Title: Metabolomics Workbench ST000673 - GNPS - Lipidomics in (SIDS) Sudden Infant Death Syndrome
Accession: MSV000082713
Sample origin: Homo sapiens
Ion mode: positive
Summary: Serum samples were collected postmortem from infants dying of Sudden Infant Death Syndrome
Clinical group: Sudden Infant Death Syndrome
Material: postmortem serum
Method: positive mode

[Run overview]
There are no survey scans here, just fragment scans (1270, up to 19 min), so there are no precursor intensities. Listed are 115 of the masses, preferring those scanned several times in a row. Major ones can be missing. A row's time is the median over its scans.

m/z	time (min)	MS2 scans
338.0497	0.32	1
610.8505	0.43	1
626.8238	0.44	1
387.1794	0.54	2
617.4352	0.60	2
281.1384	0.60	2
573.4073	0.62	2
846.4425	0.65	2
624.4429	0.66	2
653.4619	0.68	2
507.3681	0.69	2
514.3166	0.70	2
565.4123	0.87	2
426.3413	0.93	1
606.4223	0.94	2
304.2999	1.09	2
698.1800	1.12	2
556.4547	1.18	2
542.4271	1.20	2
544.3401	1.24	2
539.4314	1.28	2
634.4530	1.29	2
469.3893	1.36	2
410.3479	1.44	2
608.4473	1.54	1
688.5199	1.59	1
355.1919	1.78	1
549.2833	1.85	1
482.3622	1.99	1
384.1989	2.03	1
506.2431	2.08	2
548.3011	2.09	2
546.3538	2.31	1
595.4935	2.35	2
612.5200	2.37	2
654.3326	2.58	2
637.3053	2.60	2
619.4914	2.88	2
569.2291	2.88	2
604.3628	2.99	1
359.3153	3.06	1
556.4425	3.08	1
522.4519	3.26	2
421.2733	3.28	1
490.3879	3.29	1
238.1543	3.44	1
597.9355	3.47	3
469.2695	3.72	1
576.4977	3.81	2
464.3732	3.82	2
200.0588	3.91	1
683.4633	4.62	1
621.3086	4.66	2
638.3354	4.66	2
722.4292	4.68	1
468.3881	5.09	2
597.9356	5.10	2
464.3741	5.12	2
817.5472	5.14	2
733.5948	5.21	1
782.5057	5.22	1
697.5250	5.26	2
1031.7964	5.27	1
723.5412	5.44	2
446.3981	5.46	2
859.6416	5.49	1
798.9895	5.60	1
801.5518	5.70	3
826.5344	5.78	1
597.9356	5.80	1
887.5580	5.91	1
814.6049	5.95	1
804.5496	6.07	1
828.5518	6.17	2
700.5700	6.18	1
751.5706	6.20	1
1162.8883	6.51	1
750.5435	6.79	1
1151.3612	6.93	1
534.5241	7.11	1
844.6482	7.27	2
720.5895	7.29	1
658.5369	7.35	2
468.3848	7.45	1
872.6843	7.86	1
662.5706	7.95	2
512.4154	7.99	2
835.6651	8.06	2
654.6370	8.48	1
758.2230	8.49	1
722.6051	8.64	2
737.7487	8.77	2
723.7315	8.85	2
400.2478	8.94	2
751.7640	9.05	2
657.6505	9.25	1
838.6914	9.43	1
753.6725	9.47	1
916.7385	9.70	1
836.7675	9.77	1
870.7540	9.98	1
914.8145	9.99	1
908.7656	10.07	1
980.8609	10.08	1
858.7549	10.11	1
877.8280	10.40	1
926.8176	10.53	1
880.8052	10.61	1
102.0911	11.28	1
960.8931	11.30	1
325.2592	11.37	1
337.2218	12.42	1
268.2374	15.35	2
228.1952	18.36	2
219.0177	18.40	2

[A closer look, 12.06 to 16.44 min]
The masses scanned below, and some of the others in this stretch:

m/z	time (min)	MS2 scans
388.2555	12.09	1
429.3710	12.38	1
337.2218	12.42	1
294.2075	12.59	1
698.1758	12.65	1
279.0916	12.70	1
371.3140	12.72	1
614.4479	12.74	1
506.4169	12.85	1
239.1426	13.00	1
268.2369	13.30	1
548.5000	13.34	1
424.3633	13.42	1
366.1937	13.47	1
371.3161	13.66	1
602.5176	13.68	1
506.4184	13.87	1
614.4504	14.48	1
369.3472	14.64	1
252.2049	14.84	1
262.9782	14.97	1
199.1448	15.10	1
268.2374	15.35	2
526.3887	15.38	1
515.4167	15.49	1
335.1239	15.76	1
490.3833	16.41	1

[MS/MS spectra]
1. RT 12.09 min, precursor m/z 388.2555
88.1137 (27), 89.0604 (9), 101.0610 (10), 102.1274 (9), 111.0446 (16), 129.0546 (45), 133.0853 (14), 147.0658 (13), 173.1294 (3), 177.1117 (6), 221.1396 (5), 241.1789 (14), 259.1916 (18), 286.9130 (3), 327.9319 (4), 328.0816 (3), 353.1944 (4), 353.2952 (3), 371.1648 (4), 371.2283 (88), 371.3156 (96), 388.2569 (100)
Ion formula probably C16H38NO9+.
Peak formulas, by exact mass:
89.0604: C4H9O2+
111.0446: C6H7O2+
129.0546: C6H9O3+
133.0853: C6H13O3+
147.0658: C6H11O4+
177.1117: C8H17O4+
241.1789: C14H25O3+
259.1916: C14H27O4+
371.2283: C16H35O9+ (loss of NH3)
388.2569: C16H38NO9+ precursor

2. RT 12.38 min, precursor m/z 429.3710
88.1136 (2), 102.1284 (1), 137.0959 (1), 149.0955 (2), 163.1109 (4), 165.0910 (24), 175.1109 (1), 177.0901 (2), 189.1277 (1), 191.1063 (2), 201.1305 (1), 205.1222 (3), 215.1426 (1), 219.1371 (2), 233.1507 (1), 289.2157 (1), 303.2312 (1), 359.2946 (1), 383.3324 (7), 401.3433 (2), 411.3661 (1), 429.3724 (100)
Ranked ion formulas (unconfirmed): C29H49O2+, score 0.56. Assuming C29H49O2+: peaks explained: 401.3433 C27H45O2+, 383.3324 C27H43O+, 289.2157 C19H29O2+, 219.1371 C14H19O2+, 205.1222 C13H17O2+, 191.1063 C12H15O2+, 165.0910 C10H13O2+, 149.0955 C10H13O+, 137.0959 C9H13O+.

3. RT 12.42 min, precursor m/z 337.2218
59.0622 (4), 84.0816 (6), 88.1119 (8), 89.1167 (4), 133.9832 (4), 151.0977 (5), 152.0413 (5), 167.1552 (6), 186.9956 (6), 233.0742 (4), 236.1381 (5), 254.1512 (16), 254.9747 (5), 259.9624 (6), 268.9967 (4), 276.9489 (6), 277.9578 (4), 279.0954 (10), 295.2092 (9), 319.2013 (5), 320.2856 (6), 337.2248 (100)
Small ions: 167.1552 C10H19N2+, 88.1119 C5H14N+, 84.0816 C5H10N+. Often a marker: 84.0816 (lysine or pipecolate immonium); isomers are possible.

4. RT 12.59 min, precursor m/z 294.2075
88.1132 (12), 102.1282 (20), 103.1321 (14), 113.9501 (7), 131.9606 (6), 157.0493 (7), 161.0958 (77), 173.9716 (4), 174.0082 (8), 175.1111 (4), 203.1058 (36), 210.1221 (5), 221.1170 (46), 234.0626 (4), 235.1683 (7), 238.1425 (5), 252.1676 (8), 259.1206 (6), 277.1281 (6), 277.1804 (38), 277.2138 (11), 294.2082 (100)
Ranked ion formulas (unconfirmed): C17H28NO3+, score 0.56. Assuming C17H28NO3+: assigned product ions: 277.1804 C17H25O3+, 235.1683 C15H23O2+, 221.1170 C13H17O3+, 175.1111 C12H15O+, 161.0958 C11H13O+, 102.1282 C6H16N+.

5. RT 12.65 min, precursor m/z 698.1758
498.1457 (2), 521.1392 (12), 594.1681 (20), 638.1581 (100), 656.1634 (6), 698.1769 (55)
Losses from the precursor: C2H4O2 to 638.1581.

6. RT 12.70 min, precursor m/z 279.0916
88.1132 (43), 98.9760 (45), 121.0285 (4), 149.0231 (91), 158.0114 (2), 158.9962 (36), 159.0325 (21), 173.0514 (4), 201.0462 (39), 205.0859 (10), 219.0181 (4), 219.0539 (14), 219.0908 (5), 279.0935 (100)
Composition C18H16OP+; not identified further. Much of the strong signal is not assigned to this ion.

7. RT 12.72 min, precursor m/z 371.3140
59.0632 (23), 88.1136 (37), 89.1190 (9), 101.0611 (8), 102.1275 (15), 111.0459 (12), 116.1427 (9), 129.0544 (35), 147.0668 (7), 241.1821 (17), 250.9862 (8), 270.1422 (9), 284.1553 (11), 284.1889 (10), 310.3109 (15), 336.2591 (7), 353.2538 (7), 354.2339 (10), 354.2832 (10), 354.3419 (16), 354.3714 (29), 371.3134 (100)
Small ions: 116.1427 C7H18N+, 102.1275 C6H16N+.

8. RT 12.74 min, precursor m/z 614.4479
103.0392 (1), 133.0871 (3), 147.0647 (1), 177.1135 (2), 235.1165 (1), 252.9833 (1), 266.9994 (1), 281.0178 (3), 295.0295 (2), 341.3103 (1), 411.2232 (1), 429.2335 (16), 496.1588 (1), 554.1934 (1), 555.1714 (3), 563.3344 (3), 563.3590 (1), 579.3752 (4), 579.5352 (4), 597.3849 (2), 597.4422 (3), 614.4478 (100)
Tentatively CCCCCCCCCCCCOCCOCCOCCOCCOCCOCCOCCOCCOCC(=O)O or a related isomer (C30H60O11, [M+NH4]+).
Candidates for C30H60O11 [M+NH4]+, with the chance of each:
CCCCCCCCCCCCOCCOCCOCCOCCOCCOCCOCCOCCOCC(=O)O 0.33
CCCCCCCCOCCOCCOCCOCCOCCOCCOCCOCCOCC(=O)OC(C)(C)C 0.19
none of these 0.48
Peak formulas, by exact mass:
103.0392: C4H7O3+
133.0871: C6H13O3+
147.0647: C6H11O4+
429.2335: C18H37O11+
614.4478: C30H64NO11+ precursor

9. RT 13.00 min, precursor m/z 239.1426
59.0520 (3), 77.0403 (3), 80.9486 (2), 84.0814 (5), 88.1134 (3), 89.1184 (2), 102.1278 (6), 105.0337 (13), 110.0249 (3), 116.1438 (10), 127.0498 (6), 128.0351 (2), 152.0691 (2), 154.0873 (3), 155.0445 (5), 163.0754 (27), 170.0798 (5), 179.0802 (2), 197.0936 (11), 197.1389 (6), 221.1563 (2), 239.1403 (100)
Small ions: 116.1438 C7H18N+, 102.1278 C6H16N+.

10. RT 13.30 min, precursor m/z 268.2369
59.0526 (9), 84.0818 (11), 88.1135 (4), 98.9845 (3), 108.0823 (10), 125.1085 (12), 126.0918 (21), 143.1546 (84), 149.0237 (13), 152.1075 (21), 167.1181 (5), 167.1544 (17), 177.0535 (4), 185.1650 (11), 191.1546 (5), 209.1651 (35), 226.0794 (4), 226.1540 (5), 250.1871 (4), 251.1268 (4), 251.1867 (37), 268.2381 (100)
Losses from the precursor: C3H9N to 209.1651. Small ions: 167.1544 C10H19N2+, 152.1075 C9H14NO+, 143.1546 C8H19N2+, 126.0918 C7H12NO+.

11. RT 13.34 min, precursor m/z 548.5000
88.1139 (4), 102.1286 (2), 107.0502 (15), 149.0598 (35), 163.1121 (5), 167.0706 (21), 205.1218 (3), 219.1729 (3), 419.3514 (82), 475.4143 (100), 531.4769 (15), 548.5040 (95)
Tentatively Irganox 1076, CCCCCCCCCCCCCCCCCCOC(=O)CCc1cc(C(C)(C)C)c(O)c(C(C)(C)C)c1 or a related isomer (C35H62O3, [M+NH4]+). Class: Fatty Acyls.
Peak formulas, by exact mass:
107.0502: C7H7O+
149.0598: C9H9O2+
163.1121: C11H15O+
167.0706: C9H11O3+
419.3514: C27H47O3+
475.4143: C31H55O3+ (loss of C4H11N)
531.4769: C35H63O3+ (loss of NH3)
548.5040: C35H66NO3+ precursor

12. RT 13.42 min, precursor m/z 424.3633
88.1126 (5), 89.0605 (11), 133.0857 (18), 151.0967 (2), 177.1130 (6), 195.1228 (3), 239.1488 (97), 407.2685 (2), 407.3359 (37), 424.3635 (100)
Composition C22H50NO6+; not identified further. Class: Organooxygen compounds.
Peak formulas, by exact mass:
239.1488: C10H23O6+
407.3359: C22H47O6+ (loss of NH3)
424.3635: C22H50NO6+ precursor

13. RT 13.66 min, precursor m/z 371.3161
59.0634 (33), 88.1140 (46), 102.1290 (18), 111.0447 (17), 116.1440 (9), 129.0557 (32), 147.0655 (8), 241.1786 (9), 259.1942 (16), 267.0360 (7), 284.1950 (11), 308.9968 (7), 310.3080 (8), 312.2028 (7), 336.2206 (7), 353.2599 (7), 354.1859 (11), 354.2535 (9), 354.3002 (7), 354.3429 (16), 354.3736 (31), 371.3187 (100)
Small ions: 129.0557 C6H9O3+, 116.1440 C7H18N+, 111.0447 C6H7O2+.

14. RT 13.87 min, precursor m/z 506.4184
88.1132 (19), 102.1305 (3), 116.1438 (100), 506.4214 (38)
Small ions: 116.1438 C7H18N+. Ranked ion formulas (unconfirmed): C31H56NO4+, score 0.27.

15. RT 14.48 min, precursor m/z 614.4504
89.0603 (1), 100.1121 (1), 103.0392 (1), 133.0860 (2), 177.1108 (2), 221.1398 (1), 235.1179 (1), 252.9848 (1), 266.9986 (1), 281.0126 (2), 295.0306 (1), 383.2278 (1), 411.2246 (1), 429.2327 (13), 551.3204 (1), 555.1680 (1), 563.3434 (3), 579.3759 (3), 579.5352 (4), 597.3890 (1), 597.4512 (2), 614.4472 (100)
Tentatively CCCCCCCCCCCCOCCOCCOCCOCCOCCOCCOCCOCCOCC(=O)O or a related isomer (C30H60O11, [M+NH4]+). Class: Carboxylic acids and derivatives.
Candidates for C30H60O11 [M+NH4]+, with the chance of each:
CCCCCCCCCCCCOCCOCCOCCOCCOCCOCCOCCOCCOCC(=O)O 0.33
CCCCCCCCOCCOCCOCCOCCOCCOCCOCCOCCOCC(=O)OC(C)(C)C 0.19
none of these 0.48
Peak formulas, by exact mass:
89.0603: C4H9O2+
103.0392: C4H7O3+
133.0860: C6H13O3+
221.1398: C10H21O5+
235.1179: C10H19O6+
383.2278: C17H35O9+
429.2327: C18H37O11+
614.4472: C30H64NO11+ precursor

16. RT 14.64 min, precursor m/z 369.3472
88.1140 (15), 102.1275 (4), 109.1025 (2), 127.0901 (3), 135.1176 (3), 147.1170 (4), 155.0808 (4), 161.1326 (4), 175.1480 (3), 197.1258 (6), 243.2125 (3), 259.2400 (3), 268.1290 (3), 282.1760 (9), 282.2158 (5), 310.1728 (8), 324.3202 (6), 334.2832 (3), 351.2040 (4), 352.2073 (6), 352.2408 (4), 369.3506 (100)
Small ions: 161.1326 C12H17+, 147.1170 C11H15+, 135.1176 C10H15+, 102.1275 C6H16N+.

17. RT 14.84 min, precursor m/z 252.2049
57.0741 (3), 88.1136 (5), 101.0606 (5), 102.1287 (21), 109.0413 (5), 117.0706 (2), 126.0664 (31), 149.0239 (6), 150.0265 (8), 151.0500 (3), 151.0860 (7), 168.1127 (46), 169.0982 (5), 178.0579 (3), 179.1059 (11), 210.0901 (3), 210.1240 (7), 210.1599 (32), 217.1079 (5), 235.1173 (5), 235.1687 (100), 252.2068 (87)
Small ions: 168.1127 C8H14N3O+, 102.1287 C6H16N+.

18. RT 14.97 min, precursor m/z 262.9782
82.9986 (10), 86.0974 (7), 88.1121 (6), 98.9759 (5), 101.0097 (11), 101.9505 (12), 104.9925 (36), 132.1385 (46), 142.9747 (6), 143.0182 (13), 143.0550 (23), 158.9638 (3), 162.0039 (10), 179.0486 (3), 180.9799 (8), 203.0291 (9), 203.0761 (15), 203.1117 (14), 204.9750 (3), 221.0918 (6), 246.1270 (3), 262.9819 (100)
No annotation.

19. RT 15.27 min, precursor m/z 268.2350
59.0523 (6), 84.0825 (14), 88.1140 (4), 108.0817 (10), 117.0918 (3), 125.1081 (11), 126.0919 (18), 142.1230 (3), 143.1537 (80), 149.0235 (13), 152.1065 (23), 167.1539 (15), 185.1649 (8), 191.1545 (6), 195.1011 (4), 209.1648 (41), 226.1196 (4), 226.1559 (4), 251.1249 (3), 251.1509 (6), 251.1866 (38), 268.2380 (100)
Small ions: 143.1537 C8H19N2+.

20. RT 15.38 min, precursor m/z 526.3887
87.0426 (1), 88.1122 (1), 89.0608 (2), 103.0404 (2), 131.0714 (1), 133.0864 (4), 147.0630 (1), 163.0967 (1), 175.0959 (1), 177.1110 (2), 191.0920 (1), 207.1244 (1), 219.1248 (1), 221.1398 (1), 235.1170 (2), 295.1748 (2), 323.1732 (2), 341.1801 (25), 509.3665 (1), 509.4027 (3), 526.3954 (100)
Small ions: 133.0864 C6H13O3+, 89.0608 C4H9O2+.

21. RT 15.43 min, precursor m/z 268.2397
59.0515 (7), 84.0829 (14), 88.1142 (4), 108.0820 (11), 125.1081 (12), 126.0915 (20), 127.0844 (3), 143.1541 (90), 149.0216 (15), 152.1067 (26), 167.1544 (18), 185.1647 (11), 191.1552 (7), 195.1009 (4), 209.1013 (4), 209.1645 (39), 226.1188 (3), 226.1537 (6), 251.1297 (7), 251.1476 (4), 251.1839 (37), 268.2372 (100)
Small ions: 167.1544 C10H19N2+, 143.1541 C8H19N2+, 125.1081 C7H13N2+.

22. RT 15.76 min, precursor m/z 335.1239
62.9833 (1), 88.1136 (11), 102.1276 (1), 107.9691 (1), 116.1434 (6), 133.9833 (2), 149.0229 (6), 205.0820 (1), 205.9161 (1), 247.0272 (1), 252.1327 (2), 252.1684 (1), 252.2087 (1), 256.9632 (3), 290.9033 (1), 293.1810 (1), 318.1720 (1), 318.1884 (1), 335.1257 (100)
Small ions: 116.1434 C7H18N+, 102.1276 C6H16N+.

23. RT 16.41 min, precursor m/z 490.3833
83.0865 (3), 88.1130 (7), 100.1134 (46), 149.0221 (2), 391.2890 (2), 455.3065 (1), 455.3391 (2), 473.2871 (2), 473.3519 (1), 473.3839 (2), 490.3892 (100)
Small ions: 88.1130 C5H14N+, 83.0865 C6H11+.

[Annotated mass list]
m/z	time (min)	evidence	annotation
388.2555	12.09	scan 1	tentatively C16H38NO9+
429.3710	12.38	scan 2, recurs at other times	unlabelled (perhaps background, or a peak's tail)
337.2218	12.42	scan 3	unlabelled
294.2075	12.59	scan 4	unlabelled
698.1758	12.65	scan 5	unlabelled
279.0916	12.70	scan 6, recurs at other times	probably C18H16OP+ (the spectrum may be mixed) (perhaps background, or a peak's tail)
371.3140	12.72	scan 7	unlabelled
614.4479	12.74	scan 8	tentatively CCCCCCCCCCCCOCCOCCOCCOCCOCCOCCOCCOCCOCC(=O)O or an isomer, C30H60O11 [M+NH4]+, usually a lab contaminant
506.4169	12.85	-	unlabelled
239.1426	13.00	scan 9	unlabelled
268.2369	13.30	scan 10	unlabelled
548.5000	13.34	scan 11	tentatively Irganox 1076 or an isomer, C35H62O3 [M+NH4]+, usually a lab contaminant
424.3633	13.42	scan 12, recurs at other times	C22H50NO6+ (perhaps background, or a peak's tail)
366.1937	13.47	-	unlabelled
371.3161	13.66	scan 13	unlabelled
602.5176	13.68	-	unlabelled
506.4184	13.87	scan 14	unlabelled
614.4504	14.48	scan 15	tentatively CCCCCCCCCCCCOCCOCCOCCOCCOCCOCCOCCOCCOCC(=O)O or an isomer, C30H60O11 [M+NH4]+, usually a lab contaminant
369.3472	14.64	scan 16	unlabelled
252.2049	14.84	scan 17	unlabelled
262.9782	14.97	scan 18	unlabelled
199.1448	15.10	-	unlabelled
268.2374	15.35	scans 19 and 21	unlabelled
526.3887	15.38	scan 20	unlabelled
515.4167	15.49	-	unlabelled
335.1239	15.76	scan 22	unlabelled
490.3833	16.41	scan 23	unlabelled